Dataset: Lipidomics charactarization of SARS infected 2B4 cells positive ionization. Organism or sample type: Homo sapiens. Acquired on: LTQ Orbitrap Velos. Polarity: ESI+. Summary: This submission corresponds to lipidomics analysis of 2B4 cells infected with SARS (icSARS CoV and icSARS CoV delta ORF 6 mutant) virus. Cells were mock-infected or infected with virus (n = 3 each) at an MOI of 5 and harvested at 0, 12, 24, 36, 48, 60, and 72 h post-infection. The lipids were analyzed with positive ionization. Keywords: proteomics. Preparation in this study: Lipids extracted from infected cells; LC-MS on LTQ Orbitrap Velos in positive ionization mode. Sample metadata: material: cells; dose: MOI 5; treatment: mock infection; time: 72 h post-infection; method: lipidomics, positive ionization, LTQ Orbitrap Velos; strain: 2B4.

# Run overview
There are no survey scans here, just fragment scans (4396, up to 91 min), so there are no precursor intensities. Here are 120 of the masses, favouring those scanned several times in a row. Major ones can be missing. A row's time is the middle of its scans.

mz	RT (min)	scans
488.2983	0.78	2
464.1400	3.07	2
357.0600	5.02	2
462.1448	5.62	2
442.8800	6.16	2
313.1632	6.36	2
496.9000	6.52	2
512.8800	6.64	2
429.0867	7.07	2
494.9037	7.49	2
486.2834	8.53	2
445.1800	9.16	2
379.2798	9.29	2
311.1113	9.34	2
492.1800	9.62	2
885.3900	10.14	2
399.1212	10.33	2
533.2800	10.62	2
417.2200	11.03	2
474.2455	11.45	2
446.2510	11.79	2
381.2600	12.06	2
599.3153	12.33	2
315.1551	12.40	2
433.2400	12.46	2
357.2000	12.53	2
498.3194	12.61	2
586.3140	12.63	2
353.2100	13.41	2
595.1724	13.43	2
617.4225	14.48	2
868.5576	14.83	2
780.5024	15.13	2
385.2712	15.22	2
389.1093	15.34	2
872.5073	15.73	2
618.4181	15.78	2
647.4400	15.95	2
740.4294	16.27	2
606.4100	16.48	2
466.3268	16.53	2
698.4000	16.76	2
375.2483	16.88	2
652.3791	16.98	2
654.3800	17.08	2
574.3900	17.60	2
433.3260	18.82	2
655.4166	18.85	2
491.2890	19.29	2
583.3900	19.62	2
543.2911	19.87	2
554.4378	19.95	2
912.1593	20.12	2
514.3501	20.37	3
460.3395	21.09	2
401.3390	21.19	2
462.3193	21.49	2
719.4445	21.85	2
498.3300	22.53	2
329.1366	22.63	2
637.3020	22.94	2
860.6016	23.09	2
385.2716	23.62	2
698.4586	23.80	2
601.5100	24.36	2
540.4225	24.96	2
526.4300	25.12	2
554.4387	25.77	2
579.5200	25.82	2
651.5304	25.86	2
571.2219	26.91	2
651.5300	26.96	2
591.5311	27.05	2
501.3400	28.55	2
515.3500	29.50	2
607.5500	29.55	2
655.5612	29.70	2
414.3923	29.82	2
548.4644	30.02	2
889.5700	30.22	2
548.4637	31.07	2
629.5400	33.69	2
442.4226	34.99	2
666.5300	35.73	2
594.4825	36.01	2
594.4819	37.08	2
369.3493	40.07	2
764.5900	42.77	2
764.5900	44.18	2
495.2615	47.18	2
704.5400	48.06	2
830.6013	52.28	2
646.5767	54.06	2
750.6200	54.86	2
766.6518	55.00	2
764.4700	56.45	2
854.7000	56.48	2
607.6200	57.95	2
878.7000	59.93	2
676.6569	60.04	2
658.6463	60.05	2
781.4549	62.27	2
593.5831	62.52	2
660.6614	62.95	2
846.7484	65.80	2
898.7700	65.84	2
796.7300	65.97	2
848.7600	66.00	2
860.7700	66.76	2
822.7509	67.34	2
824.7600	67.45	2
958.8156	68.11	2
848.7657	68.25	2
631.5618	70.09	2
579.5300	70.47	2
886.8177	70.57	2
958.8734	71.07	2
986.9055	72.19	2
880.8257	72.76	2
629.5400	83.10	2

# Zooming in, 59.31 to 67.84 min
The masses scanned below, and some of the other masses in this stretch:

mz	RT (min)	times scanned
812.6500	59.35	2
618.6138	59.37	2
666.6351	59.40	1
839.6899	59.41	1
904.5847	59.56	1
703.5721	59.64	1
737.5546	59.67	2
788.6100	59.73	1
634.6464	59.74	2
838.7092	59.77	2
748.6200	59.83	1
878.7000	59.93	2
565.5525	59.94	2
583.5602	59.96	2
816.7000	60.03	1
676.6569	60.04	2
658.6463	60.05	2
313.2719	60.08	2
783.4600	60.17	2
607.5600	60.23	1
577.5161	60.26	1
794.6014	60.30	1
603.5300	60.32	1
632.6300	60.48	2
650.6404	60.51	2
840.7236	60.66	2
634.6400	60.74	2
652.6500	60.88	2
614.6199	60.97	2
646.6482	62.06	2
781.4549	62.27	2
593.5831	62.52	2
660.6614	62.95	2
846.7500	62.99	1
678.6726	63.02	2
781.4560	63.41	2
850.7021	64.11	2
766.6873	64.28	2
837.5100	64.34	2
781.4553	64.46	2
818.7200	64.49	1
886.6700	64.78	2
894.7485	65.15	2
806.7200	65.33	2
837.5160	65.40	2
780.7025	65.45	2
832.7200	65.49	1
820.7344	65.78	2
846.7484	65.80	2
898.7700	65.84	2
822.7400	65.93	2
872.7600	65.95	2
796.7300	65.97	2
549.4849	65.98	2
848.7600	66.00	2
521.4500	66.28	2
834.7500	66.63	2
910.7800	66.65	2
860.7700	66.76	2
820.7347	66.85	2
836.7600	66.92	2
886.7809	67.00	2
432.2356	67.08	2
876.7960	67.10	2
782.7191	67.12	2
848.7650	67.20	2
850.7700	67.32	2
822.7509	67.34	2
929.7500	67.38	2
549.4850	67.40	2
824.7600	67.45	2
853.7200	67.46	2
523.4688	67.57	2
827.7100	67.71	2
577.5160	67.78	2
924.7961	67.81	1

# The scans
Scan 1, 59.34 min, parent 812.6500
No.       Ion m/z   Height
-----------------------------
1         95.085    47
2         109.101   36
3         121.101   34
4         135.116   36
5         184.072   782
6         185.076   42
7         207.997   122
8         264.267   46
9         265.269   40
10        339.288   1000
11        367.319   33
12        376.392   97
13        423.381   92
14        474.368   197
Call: Tentative composition C47H91NO7P+. Confidence 0.79. Class: Glycerophospholipids.
Annotated peaks:
95.085: C7H11+
184.072: C5H15NO4P+
264.267: C18H34N+
339.288: C21H39O3+
376.392: C26H50N+
423.381: C27H51O3+
474.368: C26H53NO4P+

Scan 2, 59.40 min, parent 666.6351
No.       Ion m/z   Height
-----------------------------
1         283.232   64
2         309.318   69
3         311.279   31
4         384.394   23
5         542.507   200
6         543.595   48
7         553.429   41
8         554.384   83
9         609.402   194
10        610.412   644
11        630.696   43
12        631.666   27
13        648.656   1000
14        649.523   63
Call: Tentative composition C42H84NO4+. Some main peaks are unassigned, so the spectrum may be mixed.

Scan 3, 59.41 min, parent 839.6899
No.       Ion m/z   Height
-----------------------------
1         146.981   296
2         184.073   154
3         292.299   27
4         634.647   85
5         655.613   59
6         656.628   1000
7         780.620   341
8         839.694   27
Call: Likely formula C47H97N2O6P ([M+Na]+, ion C47H97N2NaO6P+). Confidence 0.76.
Annotated peaks:
146.981: C2H5NaO4P+
634.647: C42H84NO2+
780.620: C44H88NNaO6P+ (loss of C3H9N)
839.694: precursor

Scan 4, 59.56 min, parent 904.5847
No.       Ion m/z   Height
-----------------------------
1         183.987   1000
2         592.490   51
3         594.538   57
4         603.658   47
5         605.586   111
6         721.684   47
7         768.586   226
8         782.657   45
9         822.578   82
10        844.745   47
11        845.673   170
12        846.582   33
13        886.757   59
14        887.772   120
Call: Tentative composition C47H87NO13P+. This scan alone may not settle the call. Confidence 0.73.
Annotated peaks:
592.490: C36H66NO5+
605.586: C40H77O3+
768.586: C44H83NO7P+ (loss of C3H4O6)

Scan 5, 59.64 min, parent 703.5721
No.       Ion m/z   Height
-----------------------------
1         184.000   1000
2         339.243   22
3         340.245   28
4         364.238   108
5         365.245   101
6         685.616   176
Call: Ranked ion formulas (unconfirmed): C39H80N2O6P+, score 0.15.

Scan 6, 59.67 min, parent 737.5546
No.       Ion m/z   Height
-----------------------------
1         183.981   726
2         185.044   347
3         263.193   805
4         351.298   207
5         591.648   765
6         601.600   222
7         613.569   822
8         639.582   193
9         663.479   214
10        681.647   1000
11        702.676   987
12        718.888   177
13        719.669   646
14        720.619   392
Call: Tentative composition C42H78N2O6P+. This scan alone may not settle the call.

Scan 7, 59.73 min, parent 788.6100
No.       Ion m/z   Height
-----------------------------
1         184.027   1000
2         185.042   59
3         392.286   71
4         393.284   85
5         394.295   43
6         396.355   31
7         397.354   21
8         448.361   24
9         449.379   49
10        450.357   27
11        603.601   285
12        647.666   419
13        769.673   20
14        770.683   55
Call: Tentative composition C44H87NO8P+. This scan alone may not settle the call. Confidence 0.60.
Annotated peaks:
184.027: C8H9O3P+•

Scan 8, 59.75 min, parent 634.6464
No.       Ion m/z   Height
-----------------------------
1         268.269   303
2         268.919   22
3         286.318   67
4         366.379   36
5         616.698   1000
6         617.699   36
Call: Tentative composition C42H84NO2+. This scan alone may not settle the call. Some main peaks are unassigned, so the spectrum may be mixed.

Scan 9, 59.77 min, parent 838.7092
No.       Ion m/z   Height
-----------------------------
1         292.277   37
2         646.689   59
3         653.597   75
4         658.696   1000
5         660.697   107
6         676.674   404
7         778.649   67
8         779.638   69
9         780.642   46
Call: Likely formula C50H95NO8 ([M+H]+, ion C50H96NO8+). Confidence 0.91. Class: Sphingolipids. This scan alone may not settle the call.
Annotated peaks:
660.697: C45H90NO+ (loss of C5H6O7)
676.674: C48H86N+
778.649: C47H88NO7+ (loss of C3H8O)
779.638: C47H87O8+ (loss of C3H9N)

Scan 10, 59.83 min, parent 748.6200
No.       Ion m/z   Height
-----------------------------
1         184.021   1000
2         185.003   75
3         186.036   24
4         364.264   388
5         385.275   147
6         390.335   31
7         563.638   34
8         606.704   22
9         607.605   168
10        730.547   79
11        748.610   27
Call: Tentative composition C42H87NO7P+. This scan alone may not settle the call. Some main peaks are unassigned, so the spectrum may be mixed.

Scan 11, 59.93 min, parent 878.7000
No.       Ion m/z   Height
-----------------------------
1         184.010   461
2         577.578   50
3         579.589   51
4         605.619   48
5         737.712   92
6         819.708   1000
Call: Tentative composition C50H97NNaO9+. Another ion of the same compound would help confirm this.

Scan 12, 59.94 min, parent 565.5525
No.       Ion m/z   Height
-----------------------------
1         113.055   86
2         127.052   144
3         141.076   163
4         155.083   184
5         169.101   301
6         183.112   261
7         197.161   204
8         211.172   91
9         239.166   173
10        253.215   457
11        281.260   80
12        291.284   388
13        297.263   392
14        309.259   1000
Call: Tentative composition C37H73O3+. Another ion of the same compound would help confirm this.

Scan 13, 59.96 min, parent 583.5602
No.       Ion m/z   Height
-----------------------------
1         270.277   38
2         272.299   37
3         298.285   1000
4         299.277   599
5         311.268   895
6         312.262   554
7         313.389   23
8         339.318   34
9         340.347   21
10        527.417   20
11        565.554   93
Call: Tentative composition C37H75O4+. This scan alone may not settle the call.

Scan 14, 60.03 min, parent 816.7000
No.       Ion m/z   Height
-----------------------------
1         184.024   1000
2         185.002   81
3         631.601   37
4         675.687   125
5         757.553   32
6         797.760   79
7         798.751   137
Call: A weak lead: SM 42:1;O2, C47H95N2O6P, [M+H]+. The selected precursor is its M+1 isotope peak. Confidence 0.60.

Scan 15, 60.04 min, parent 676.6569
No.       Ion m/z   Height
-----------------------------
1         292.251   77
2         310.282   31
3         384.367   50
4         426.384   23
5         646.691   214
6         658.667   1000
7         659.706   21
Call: Tentative composition C44H86NO3+. Some main peaks are unassigned, so the spectrum may be mixed.

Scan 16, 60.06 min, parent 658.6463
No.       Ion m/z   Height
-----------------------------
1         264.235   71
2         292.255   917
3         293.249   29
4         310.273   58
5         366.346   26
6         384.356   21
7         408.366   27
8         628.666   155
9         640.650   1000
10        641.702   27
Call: Composition C44H84NO2+; not identified further. This scan alone may not settle the call. Some main peaks are unassigned, so the spectrum may be mixed.

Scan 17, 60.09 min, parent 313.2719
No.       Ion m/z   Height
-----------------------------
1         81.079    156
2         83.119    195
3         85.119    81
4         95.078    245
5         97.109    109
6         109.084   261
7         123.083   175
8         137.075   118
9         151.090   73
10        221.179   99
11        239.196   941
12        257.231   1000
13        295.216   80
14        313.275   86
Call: Tentative composition C19H37O3+. This scan alone may not settle the call. Some main peaks are unassigned, so the spectrum may be mixed.

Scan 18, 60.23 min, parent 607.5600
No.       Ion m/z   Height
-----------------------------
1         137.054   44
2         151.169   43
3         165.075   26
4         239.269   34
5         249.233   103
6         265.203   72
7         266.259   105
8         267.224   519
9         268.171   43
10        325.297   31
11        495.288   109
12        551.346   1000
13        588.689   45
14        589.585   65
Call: Tentative composition C39H75O4+. This scan alone may not settle the call.

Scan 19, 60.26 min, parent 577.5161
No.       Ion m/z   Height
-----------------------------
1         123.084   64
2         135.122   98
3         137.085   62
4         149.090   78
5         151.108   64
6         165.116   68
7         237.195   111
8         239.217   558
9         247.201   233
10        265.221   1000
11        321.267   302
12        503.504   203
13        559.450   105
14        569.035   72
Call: Tentative composition C37H69O4+. This scan alone may not settle the call.

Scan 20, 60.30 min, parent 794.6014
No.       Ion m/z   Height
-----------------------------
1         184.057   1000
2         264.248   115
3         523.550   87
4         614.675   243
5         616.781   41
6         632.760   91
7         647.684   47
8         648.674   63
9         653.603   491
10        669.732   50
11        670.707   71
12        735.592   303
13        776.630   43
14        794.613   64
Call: Tentative composition C46H85NO7P+.

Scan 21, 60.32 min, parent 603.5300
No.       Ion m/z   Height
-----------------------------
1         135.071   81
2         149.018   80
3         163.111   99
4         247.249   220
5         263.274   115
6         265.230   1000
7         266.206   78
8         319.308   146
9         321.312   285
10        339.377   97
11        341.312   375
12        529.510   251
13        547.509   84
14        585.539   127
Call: Tentative composition C39H71O4+. This scan alone may not settle the call. Some main peaks are unassigned, so the spectrum may be mixed.

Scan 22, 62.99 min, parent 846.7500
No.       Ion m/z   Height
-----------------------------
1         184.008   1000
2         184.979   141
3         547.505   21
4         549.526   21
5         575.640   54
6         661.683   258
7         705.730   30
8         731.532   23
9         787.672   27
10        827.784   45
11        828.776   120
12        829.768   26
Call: Tentative composition C53H100NO6+. Some main peaks are unassigned, so the spectrum may be mixed.

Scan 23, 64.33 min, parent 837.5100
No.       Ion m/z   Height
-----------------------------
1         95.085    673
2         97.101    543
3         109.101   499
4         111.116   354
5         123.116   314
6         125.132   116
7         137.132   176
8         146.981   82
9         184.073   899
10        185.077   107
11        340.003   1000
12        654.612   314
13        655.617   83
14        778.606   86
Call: By mass alone: 137.132 C10H17+, 125.132 C9H17+, 123.116 C9H15+, 111.116 C8H15+, 109.101 C8H13+, 97.101 C7H13+, 95.085 C7H11+.

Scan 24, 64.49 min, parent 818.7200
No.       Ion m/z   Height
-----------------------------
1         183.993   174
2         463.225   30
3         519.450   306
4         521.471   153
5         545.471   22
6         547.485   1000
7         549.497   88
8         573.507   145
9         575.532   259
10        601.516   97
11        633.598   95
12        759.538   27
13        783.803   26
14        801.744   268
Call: Tentative composition C51H96NO6+.

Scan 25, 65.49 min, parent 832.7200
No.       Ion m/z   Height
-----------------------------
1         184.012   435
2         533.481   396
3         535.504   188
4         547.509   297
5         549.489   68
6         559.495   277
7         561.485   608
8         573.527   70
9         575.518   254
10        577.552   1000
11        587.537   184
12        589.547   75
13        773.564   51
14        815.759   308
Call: Tentative composition C47H99N3O6P+. Another ion of the same compound would help confirm this. Confidence 0.61.
Annotated peaks:
559.495: C32H68N2O3P+
577.552: C38H73O3+

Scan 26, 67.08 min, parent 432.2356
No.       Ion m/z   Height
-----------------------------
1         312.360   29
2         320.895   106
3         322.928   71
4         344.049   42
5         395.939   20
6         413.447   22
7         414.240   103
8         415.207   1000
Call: No confident match or formula.

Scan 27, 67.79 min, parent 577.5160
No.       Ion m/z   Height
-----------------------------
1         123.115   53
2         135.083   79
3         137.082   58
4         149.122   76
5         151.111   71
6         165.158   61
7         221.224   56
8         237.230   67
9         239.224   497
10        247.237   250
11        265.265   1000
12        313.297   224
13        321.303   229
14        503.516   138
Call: Composition C37H69O4+; not identified further. This scan alone may not settle the call.

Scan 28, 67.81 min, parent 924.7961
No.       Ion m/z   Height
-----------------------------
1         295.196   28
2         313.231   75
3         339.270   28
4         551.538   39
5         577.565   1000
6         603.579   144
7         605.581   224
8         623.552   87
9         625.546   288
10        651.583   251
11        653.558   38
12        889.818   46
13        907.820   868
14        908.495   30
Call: Composition C59H106NO6+; not identified further. This scan alone may not settle the call.

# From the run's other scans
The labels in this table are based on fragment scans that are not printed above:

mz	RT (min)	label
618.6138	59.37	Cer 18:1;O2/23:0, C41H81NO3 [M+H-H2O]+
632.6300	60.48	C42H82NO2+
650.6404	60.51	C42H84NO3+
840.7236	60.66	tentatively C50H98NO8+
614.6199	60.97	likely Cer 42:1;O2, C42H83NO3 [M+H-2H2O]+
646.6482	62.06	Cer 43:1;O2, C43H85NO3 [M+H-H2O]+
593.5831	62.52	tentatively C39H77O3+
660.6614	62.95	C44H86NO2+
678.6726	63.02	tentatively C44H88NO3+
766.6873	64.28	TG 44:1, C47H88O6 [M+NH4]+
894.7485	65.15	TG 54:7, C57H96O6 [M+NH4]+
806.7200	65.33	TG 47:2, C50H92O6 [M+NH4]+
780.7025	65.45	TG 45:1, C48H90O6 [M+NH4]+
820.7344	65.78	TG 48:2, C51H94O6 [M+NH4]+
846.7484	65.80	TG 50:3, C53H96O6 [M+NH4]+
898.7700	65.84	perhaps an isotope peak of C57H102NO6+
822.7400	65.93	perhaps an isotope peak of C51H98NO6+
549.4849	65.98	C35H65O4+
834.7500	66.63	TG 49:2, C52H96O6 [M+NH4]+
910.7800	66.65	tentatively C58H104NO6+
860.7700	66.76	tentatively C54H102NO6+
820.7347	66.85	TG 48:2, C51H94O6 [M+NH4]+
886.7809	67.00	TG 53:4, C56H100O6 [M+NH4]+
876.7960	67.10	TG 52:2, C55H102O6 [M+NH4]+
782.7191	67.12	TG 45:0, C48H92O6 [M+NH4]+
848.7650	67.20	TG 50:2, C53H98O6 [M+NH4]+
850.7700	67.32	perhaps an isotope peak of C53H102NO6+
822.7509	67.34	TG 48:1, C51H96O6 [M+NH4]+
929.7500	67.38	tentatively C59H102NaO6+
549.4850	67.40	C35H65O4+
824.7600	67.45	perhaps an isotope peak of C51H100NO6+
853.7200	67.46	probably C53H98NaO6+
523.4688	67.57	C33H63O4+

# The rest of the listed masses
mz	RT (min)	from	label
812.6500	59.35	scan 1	tentatively C47H91NO7P+
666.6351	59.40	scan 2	tentatively C42H84NO4+ (the spectrum may be mixed)
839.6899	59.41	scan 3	probably C47H97N2O6P [M+Na]+
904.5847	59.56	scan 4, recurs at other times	tentatively C47H87NO13P+ (perhaps background, or a peak's tail)
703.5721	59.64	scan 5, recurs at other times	no label (perhaps background, or a peak's tail)
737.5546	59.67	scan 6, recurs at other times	tentatively C42H78N2O6P+ (perhaps background, or a peak's tail)
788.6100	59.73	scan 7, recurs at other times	tentatively C44H87NO8P+ (perhaps background, or a peak's tail)
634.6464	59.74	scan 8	tentatively C42H84NO2+ (the spectrum may be mixed)
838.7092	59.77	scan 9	probably C50H95NO8 [M+H]+
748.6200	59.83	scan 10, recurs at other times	tentatively C42H87NO7P+ (the spectrum may be mixed) (perhaps background, or a peak's tail)
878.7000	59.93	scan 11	tentatively C50H97NNaO9+
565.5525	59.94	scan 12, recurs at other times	tentatively C37H73O3+ (perhaps background, or a peak's tail)
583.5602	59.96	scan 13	tentatively C37H75O4+
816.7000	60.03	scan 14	perhaps an isotope peak of C47H96N2O6P+
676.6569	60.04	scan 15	tentatively C44H86NO3+ (the spectrum may be mixed)
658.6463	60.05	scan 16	probably C44H84NO2+ (the spectrum may be mixed)
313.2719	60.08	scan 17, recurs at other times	tentatively C19H37O3+ (the spectrum may be mixed) (perhaps background, or a peak's tail)
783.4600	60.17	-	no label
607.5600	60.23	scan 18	tentatively C39H75O4+
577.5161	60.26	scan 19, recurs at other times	tentatively C37H69O4+ (perhaps background, or a peak's tail)
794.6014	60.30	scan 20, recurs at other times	tentatively C46H85NO7P+ (perhaps background, or a peak's tail)
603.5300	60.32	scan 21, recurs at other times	tentatively C39H71O4+ (the spectrum may be mixed) (perhaps background, or a peak's tail)
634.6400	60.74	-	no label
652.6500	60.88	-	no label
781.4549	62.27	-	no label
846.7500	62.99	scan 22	tentatively C53H100NO6+ (the spectrum may be mixed)
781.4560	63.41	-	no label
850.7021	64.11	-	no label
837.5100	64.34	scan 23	no label
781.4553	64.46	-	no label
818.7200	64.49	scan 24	tentatively C51H96NO6+
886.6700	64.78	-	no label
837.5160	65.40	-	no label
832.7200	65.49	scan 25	tentatively C47H99N3O6P+
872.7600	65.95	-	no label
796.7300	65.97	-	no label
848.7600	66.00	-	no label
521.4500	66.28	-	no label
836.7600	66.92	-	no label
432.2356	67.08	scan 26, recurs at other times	no label (perhaps background, or a peak's tail)
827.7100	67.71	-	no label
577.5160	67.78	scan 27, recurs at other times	probably C37H69O4+ (perhaps background, or a peak's tail)
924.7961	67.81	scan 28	probably C59H106NO6+